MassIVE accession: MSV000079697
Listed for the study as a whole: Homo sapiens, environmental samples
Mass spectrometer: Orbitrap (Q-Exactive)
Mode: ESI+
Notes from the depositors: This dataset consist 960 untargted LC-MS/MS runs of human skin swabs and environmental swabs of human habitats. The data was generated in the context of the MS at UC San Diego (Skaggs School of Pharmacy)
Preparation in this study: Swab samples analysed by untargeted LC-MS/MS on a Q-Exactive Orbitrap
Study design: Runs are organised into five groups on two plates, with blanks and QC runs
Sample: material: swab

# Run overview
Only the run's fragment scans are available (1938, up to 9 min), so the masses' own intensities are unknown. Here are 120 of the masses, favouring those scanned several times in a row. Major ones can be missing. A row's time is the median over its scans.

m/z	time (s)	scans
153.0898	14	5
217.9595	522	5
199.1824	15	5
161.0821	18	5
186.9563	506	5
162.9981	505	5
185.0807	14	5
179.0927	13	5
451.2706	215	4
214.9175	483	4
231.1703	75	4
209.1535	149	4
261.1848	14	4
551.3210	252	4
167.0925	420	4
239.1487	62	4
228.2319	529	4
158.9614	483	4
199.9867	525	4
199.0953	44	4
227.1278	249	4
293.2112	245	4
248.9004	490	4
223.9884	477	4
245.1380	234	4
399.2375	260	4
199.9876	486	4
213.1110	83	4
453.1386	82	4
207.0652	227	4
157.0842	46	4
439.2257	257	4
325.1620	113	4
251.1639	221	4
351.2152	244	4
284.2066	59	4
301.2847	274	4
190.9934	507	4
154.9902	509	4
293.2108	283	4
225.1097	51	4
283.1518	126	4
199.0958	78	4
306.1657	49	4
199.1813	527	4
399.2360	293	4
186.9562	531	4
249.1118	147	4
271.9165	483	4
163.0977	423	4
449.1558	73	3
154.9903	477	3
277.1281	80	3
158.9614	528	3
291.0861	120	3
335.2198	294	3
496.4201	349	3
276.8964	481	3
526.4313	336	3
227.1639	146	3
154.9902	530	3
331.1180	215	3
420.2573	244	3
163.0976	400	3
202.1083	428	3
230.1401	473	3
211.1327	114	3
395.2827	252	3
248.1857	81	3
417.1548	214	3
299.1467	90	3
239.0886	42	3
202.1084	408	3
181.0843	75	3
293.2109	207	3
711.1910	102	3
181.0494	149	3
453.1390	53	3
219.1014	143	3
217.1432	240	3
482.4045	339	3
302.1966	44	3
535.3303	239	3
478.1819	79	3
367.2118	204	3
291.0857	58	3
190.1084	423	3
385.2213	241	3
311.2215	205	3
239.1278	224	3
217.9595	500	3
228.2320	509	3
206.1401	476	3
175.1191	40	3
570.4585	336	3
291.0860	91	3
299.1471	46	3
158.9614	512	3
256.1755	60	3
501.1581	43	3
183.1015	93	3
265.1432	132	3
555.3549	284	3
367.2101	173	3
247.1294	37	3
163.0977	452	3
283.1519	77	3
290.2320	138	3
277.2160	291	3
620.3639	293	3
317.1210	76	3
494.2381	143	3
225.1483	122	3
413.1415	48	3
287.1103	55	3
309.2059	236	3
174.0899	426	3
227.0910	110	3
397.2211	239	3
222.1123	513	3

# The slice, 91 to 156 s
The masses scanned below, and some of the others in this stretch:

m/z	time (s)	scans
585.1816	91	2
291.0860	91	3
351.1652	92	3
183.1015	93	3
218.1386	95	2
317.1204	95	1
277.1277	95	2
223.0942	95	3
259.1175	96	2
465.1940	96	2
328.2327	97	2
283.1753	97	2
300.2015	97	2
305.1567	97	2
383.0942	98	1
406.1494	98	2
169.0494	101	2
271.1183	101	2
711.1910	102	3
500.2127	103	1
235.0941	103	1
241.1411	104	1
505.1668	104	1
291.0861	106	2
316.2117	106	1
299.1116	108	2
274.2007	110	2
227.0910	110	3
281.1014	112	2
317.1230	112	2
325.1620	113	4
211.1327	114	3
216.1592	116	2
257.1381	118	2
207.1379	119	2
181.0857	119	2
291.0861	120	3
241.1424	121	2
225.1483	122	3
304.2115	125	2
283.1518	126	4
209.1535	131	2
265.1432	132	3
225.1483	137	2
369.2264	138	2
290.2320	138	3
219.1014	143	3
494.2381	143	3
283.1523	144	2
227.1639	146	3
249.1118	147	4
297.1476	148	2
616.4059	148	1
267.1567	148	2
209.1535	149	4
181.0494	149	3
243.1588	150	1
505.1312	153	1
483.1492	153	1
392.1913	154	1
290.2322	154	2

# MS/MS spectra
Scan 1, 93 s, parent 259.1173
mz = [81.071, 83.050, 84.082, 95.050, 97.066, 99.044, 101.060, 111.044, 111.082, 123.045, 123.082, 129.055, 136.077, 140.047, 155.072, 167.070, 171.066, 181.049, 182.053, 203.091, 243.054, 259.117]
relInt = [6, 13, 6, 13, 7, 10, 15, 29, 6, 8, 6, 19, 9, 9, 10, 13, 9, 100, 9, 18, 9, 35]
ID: Ion C12H19O6+, likely [M+H]+ of C12H18O6; structure open. Estimated probability 0.73.
Possible structures for C12H18O6 [M+H]+ (probability): 0.44 bis(oxiran-2-ylmethyl) hexanedioate, O=C(CCCCC(=O)OCC1CO1)OCC1CO1; 0.56 other
Peak formulas, by exact mass: m/z 83.050 C5H7O+; m/z 95.050 C6H7O+; m/z 99.044 C5H7O2+; m/z 101.060 C5H9O2+; m/z 111.044 C6H7O2+; m/z 129.055 C6H9O3+; m/z 167.070 C9H11O3+; m/z 171.066 C8H11O4+; m/z 181.049 C9H9O4+; m/z 203.091 C9H15O5+; m/z 259.117 C12H19O6+ (precursor)

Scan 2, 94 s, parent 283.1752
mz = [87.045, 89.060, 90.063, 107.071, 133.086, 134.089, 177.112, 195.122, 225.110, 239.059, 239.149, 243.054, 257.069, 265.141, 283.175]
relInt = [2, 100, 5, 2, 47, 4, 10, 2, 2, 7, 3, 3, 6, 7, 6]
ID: Putatively Hexaethylene glycol (C12H26O7, [M+H]+): C(COCCOCCO)OCCOCCOCCO.
Peak formulas, by exact mass: m/z 87.045 C4H7O2+; m/z 89.060 C4H9O2+ (piece *CCOCCO); m/z 133.086 C6H13O3+ (piece *CCOCCOCCO); m/z 177.112 C8H17O4+ (piece *CCOCCOCCOCCO); m/z 195.122 C8H19O5+ (piece *OCCOCCOCCOCCO); m/z 239.149 C10H23O6+; m/z 283.175 C12H27O7+ (precursor)

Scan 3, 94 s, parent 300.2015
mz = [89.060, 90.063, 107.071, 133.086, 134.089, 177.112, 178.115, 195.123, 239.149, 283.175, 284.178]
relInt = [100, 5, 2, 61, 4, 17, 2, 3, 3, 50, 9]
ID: Comes out with scan 2, and together they fit one molecule, C12H26O7, as [M+H]+ there and [M+NH4]+ here. [M+NH4]+ of C12H26O7: Hexaethylene glycol, OCCOCCOCCOCCOCCOCCO. Estimated probability 0.94. Class: Organooxygen compounds.
Possible structures for C12H26O7 [M+NH4]+ (probability): 0.94 Hexaethylene glycol, OCCOCCOCCOCCOCCOCCO; 0.06 other
Peak formulas, by exact mass: m/z 89.060 C4H9O2+ (piece *CCOCCO); m/z 133.086 C6H13O3+ (piece *CCOCCOCCO); m/z 283.175 C12H27O7+

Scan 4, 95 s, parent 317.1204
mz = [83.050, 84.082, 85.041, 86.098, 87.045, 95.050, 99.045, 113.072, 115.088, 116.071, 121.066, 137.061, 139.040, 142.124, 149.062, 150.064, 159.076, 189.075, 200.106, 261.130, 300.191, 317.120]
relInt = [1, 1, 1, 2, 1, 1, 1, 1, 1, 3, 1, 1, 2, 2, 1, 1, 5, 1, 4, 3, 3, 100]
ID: By mass alone: 159.076 C6H11N2O3+, 116.071 C5H10NO2+. Formula: undetermined. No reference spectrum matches.

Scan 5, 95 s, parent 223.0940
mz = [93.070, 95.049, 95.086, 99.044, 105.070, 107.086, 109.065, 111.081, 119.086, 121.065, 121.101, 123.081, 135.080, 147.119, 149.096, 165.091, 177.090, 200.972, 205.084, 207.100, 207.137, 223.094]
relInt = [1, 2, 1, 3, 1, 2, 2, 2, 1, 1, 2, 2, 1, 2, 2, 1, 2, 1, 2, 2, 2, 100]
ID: Ion formula probably C10H16NaO4+. Estimated probability 0.69.
Peak formulas, by exact mass: m/z 93.070 C7H9+; m/z 95.049 C6H7O+; m/z 95.086 C7H11+; m/z 99.044 C5H7O2+; m/z 105.070 C8H9+; m/z 107.086 C8H11+; m/z 109.065 C7H9O+; m/z 111.081 C7H11O+; m/z 119.086 C9H11+; m/z 121.065 C8H9O+; m/z 121.101 C9H13+; m/z 135.080 C9H11O+; m/z 149.096 C10H13O+; m/z 165.091 C10H13O2+; m/z 205.084 C10H14NaO3+; m/z 223.094 C10H16NaO4+ (precursor)

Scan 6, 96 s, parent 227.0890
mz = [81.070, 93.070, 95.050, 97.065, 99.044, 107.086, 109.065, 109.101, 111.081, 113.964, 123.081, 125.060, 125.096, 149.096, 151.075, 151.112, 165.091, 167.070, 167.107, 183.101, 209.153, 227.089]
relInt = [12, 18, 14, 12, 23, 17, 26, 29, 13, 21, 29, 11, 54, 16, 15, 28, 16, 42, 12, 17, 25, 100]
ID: By mass alone: 111.081 C7H11O+, 99.044 C5H7O2+, 97.065 C6H9O+, 81.070 C6H9+. Formula: undetermined. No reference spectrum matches.

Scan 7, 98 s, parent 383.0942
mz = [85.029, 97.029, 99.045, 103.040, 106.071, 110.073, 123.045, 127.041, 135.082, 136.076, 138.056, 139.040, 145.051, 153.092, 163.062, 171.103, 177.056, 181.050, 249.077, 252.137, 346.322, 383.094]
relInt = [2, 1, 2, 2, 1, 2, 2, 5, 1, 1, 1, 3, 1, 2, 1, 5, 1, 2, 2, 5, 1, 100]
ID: The ion is C15H20NaO10+. A better scan would help confirm this.

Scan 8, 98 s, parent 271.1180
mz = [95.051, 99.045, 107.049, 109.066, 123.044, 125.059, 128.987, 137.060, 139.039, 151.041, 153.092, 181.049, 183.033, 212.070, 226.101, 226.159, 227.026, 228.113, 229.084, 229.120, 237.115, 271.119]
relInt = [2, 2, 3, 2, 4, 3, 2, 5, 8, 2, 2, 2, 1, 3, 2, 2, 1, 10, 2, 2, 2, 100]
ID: Neutral losses: HNCO to 228.113, C6H10O4 to 125.059, C6H10O5 to 109.066. By mass alone: 139.039 C7H7O3+, 125.059 C7H9O2+, 123.044 C7H7O2+, 107.049 C7H7O+. Formula: undetermined. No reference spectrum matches.

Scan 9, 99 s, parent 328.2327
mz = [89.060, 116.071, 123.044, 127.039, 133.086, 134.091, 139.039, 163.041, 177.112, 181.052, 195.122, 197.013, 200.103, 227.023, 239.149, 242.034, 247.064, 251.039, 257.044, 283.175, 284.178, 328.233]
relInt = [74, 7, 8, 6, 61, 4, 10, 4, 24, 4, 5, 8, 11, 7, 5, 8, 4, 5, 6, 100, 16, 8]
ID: Tentatively CCOCCOCCOCCOCCOCCOCCO (C14H30O7, [M+NH4]+). Estimated probability 0.59.
Possible structures for C14H30O7 [M+NH4]+ (probability): 0.59 CCOCCOCCOCCOCCOCCOCCO; 0.41 other
Peak formulas, by exact mass: m/z 89.060 C4H9O2+; m/z 123.044 C7H7O2+; m/z 127.039 C6H7O3+; m/z 133.086 C6H13O3+; m/z 139.039 C7H7O3+; m/z 177.112 C8H17O4+; m/z 195.122 C8H19O5+; m/z 239.149 C10H23O6+; m/z 283.175 C12H27O7+; m/z 328.233 C14H34NO7+ (precursor)

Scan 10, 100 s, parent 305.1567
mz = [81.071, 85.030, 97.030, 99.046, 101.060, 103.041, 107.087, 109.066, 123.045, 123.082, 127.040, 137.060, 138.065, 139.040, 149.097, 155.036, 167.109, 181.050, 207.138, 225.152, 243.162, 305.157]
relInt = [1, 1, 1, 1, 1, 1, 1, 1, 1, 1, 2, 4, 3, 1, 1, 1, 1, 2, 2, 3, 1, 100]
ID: Elutes with scan 2, and the two masses fit one molecule, C12H26O7, as [M+H]+ there and [M+Na]+ here. The ion is then C12H26NaO7+.

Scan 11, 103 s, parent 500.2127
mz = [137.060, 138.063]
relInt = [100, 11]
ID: Ion C23H34NO11+, likely [M+NH4]+ of C23H30O11; structure open. Estimated probability 0.99.
Possible structures for C23H30O11 [M+NH4]+ (probability): 0.12 Hovetrichoside A, COc1cc(C(CO)C(OC2OC(CO)C(O)C(O)C2O)c2ccc(O)c(OC)c2)ccc1O; 0.11 COc1cc(C(CO)C(O)c2ccc(OC3OC(CO)C(O)C(O)C3O)c(OC)c2)ccc1O; 0.77 other
Peak formulas, by exact mass: m/z 137.060 C8H9O2+

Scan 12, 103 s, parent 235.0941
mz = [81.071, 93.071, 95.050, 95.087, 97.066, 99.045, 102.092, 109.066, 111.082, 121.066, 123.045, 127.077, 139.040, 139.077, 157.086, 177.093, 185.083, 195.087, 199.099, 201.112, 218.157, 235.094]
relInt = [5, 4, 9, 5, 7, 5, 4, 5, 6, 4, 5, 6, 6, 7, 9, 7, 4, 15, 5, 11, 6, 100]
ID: By mass alone: 157.086 C8H13O3+, 95.050 C6H7O+. Formula: undetermined. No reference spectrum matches.

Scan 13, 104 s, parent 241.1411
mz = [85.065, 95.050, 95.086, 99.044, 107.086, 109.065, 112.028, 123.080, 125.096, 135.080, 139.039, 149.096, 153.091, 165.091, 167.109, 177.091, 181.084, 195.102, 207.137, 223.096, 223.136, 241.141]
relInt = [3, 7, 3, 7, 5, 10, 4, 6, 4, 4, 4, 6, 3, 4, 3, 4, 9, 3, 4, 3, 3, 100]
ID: Ion formula probably C11H22NaO4+. A better scan would help confirm this. Estimated probability 0.80.
Peak formulas, by exact mass: m/z 85.065 C5H9O+; m/z 95.050 C6H7O+; m/z 95.086 C7H11+; m/z 99.044 C5H7O2+; m/z 107.086 C8H11+; m/z 109.065 C7H9O+; m/z 135.080 C9H11O+; m/z 149.096 C10H13O+; m/z 153.091 C9H13O2+; m/z 181.084 C8H14NaO3+; m/z 241.141 C11H22NaO4+ (precursor)

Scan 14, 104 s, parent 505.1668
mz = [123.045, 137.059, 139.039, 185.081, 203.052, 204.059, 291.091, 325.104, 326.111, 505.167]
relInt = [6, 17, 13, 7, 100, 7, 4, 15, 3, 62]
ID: Appears at about the same time as scan 11, and the two masses fit one molecule, C23H30O11, as [M+NH4]+ there and [M+Na]+ here. [M+Na]+ of C23H30O11. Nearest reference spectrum Hovetrichoside A, COc1cc(C(CO)C(OC2OC(CO)C(O)C(O)C2O)c2ccc(O)c(OC)c2)ccc1O; the fit is partial, so an isomer is as likely.
Peak formulas, by exact mass: m/z 137.059 C8H9O2+; m/z 203.052 C6H12NaO6+; m/z 325.104 C17H18NaO5+; m/z 505.167 C23H30NaO11+ (precursor)

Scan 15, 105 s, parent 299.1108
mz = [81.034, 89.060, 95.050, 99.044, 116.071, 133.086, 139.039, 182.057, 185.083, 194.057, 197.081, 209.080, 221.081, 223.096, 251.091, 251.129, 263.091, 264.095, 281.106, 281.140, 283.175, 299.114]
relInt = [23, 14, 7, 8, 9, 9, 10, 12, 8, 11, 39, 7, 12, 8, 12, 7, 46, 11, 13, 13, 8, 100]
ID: Neutral losses: 2 H2O to 263.091. By mass alone: 139.039 C7H7O3+, 133.086 C6H13O3+, 116.071 C5H10NO2+, 99.044 C5H7O2+, 95.050 C6H7O+, 89.060 C4H9O2+, 81.034 C5H5O+. Formula: undetermined. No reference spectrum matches.

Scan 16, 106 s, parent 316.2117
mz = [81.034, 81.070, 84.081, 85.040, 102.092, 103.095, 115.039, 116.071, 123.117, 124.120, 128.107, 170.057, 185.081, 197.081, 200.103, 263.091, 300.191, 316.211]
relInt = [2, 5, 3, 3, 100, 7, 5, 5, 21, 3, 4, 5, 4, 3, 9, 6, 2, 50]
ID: Ion C16H30NO5+, likely [M+H]+ of C16H29NO5; structure open. Estimated probability 0.85.
Possible structures for C16H29NO5 [M+H]+ (probability): 0.13 COC(=O)CCC(=O)OCCN1C(C)(C)CC(O)CC1(C)C; 0.87 other
Peak formulas, by exact mass: m/z 81.070 C6H9+; m/z 102.092 C5H12NO+; m/z 115.039 C5H7O3+; m/z 116.071 C5H10NO2+; m/z 123.117 C9H15+; m/z 316.211 C16H30NO5+ (precursor)

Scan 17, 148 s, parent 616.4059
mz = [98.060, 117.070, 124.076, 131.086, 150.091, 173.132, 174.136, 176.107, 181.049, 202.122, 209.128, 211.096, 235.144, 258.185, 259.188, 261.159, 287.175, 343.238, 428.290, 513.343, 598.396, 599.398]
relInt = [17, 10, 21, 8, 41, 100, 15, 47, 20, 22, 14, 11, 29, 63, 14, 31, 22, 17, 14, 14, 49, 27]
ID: Neutral losses: H2O to 598.396. By mass alone: 173.132 C13H17+, 150.091 C9H12NO+, 131.086 C10H11+, 124.076 C7H10NO+, 117.070 C9H9+, 98.060 C5H8NO+. Formula: undetermined. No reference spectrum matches.

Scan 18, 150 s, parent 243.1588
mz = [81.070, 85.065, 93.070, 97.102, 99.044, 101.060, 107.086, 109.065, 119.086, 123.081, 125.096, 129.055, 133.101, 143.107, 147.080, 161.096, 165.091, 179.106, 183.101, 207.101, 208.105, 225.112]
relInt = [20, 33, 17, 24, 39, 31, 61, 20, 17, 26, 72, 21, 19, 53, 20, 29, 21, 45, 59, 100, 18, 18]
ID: Neutral losses: C6H10O4 to 97.102. By mass alone: 143.107 C8H15O2+, 129.055 C6H9O3+, 109.065 C7H9O+, 107.086 C8H11+, 101.060 C5H9O2+, 99.044 C5H7O2+, 97.102 C7H13+, 93.070 C7H9+, 85.065 C5H9O+, 81.070 C6H9+. Formula: undetermined. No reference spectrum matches.

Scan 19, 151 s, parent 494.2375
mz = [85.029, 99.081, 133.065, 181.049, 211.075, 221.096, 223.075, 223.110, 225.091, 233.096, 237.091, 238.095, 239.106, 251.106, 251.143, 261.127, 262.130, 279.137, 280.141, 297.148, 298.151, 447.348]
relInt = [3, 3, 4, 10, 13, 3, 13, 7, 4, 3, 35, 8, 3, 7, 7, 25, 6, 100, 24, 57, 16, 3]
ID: The ion is C25H36NO9+. Estimated probability 1.00.
Peak formulas, by exact mass: m/z 133.065 C9H9O+; m/z 181.049 C9H9O4+; m/z 211.075 C14H11O2+; m/z 223.075 C15H11O2+; m/z 225.091 C15H13O2+; m/z 237.091 C16H13O2+; m/z 251.143 C18H19O+; m/z 261.127 C19H17O+; m/z 297.148 C19H21O3+

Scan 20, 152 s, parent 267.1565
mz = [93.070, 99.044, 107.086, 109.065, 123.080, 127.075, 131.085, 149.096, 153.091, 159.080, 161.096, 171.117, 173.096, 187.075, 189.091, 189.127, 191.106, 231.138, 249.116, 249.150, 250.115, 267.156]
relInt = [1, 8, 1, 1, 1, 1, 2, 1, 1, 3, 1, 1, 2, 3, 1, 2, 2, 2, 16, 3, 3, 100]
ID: The ion is C13H24NaO4+. This ion alone may not settle the call.

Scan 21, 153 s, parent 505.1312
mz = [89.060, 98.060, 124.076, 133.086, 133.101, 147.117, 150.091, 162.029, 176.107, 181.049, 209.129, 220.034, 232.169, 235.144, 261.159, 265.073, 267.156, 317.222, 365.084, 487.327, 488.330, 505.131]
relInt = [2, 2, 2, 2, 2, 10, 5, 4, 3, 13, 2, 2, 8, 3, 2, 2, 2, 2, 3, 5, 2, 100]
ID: The ion is C22H26NaO12+. A better scan would help confirm this.

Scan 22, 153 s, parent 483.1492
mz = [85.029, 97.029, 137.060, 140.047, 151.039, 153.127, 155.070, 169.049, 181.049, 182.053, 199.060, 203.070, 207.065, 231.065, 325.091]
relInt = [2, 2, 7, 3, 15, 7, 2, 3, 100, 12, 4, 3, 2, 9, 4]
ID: Ion C22H27O12+, likely [M+H]+ of C22H26O12; structure open. Estimated probability 1.00. Class: Tannins.
Possible structures for C22H26O12 [M+H]+ (probability): 0.13 COc1cc(OC2OC(COC(=O)c3cc(OC)c(O)c(OC)c3)C(O)C(O)C2O)ccc1O; 0.07 4-Hydroxy-2-methoxyphenol 1-O-(6-O-syringoyl)glucoside, COc1cc(O)ccc1OC1OC(COC(=O)c2cc(OC)c(O)c(OC)c2)C(O)C(O)C1O; 0.80 other
Peak formulas, by exact mass: m/z 137.060 C8H9O2+; m/z 151.039 C8H7O3+; m/z 153.127 C10H17O+; m/z 181.049 C9H9O4+; m/z 231.065 C13H11O4+

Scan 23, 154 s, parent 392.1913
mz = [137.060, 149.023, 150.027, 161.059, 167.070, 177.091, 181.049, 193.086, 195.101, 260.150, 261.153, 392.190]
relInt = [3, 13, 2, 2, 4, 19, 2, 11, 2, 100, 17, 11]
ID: Probably not a sample metabolite as such: magnesium adduct ion, MgC16H33N2O5Cl+. Estimated probability 0.54.

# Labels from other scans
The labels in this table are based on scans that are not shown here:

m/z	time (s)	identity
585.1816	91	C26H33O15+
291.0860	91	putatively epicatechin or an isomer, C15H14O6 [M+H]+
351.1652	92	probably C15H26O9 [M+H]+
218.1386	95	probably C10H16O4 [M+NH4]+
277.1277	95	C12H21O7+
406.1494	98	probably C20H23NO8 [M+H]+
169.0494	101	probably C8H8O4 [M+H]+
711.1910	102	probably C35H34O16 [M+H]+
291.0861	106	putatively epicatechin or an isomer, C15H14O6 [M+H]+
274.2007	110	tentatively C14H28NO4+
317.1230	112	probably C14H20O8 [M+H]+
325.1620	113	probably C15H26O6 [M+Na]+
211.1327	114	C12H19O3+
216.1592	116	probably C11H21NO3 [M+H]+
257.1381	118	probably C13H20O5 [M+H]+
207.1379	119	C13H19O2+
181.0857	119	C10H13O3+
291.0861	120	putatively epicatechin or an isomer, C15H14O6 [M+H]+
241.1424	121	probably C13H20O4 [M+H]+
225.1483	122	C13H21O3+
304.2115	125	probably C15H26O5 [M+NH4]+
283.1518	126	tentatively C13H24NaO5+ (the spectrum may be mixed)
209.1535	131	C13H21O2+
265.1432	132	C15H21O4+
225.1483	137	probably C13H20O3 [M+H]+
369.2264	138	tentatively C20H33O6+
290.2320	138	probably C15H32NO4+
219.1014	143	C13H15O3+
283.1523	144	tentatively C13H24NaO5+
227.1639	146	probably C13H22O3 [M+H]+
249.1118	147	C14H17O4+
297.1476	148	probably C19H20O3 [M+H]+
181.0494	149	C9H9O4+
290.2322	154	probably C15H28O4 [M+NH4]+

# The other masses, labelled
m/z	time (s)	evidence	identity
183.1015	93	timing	probably [M+H-H2O]+ of the molecule that gives 218.1386 (C10H16O4)
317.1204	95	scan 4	unlabelled
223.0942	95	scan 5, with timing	probably [M+Na]+ of the molecule that gives 218.1386 (C10H16O4)
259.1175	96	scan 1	probably C12H18O6 [M+H]+
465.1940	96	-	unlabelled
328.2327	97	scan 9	tentatively CCOCCOCCOCCOCCOCCOCCO, C14H30O7 [M+NH4]+, usually a lab contaminant
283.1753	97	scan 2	putatively Hexaethylene glycol, C12H26O7 [M+H]+, usually a lab contaminant
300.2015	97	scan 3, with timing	probably [M+NH4]+ of the molecule that gives 283.1753 (putatively Hexaethylene glycol), usually a lab contaminant
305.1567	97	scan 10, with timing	probably [M+Na]+ of the molecule that gives 283.1753 (putatively Hexaethylene glycol), usually a lab contaminant
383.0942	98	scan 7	probably C15H20NaO10+
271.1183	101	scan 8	unlabelled
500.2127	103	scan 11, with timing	probably [M+NH4]+ of the molecule that gives 505.1668 (tentatively Hovetrichoside A or an isomer)
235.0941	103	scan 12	unlabelled
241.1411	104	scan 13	tentatively C11H22NaO4+
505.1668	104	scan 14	tentatively Hovetrichoside A or an isomer, C23H30O11 [M+Na]+
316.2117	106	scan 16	probably C16H29NO5 [M+H]+
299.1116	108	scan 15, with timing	probably [M+H-H2O]+ of the molecule that gives 317.1230 (C14H20O8)
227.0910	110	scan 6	unlabelled
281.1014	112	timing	probably [M+H-2H2O]+ of the molecule that gives 317.1230 (C14H20O8)
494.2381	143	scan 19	C25H36NO9+
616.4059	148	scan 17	unlabelled
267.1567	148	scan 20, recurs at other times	probably C13H24NaO4+ (perhaps background, or a peak's tail)
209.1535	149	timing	probably [M+H-H2O]+ of the molecule that gives 227.1639 (C13H22O3)
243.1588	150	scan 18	unlabelled
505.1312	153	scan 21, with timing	probably [M+Na]+ of the molecule that gives 483.1492 (C22H26O12)
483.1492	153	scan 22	probably C22H26O12 [M+H]+
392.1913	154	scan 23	probably a magnesium adduct ion

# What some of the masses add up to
- At 95 s, 3 masses probably come from one molecule, C10H16O4: 218.1386 [M+NH4]+, 223.0942 [M+Na]+ and 183.1015 [M+H-H2O]+.
- At 97 s, 3 masses probably come from one molecule, putatively Hexaethylene glycol (C12H26O7), usually a lab contaminant: 283.1753 [M+H]+, 305.1567 [M+Na]+ and 300.2015 [M+NH4]+.
- At 104 s, 2 masses probably come from one molecule, tentatively Hovetrichoside A or an isomer (C23H30O11): 505.1668 [M+Na]+ and 500.2127 [M+NH4]+.
- At 112 s, 3 masses probably come from one molecule, C14H20O8: 317.1230 [M+H]+, 299.1116 [M+H-H2O]+ and 281.1014 [M+H-2H2O]+.
- At 146 s, 2 masses probably come from one molecule, C13H22O3: 227.1639 [M+H]+ and 209.1535 [M+H-H2O]+.
- At 153 s, 2 masses probably come from one molecule, C22H26O12: 483.1492 [M+H]+ and 505.1312 [M+Na]+.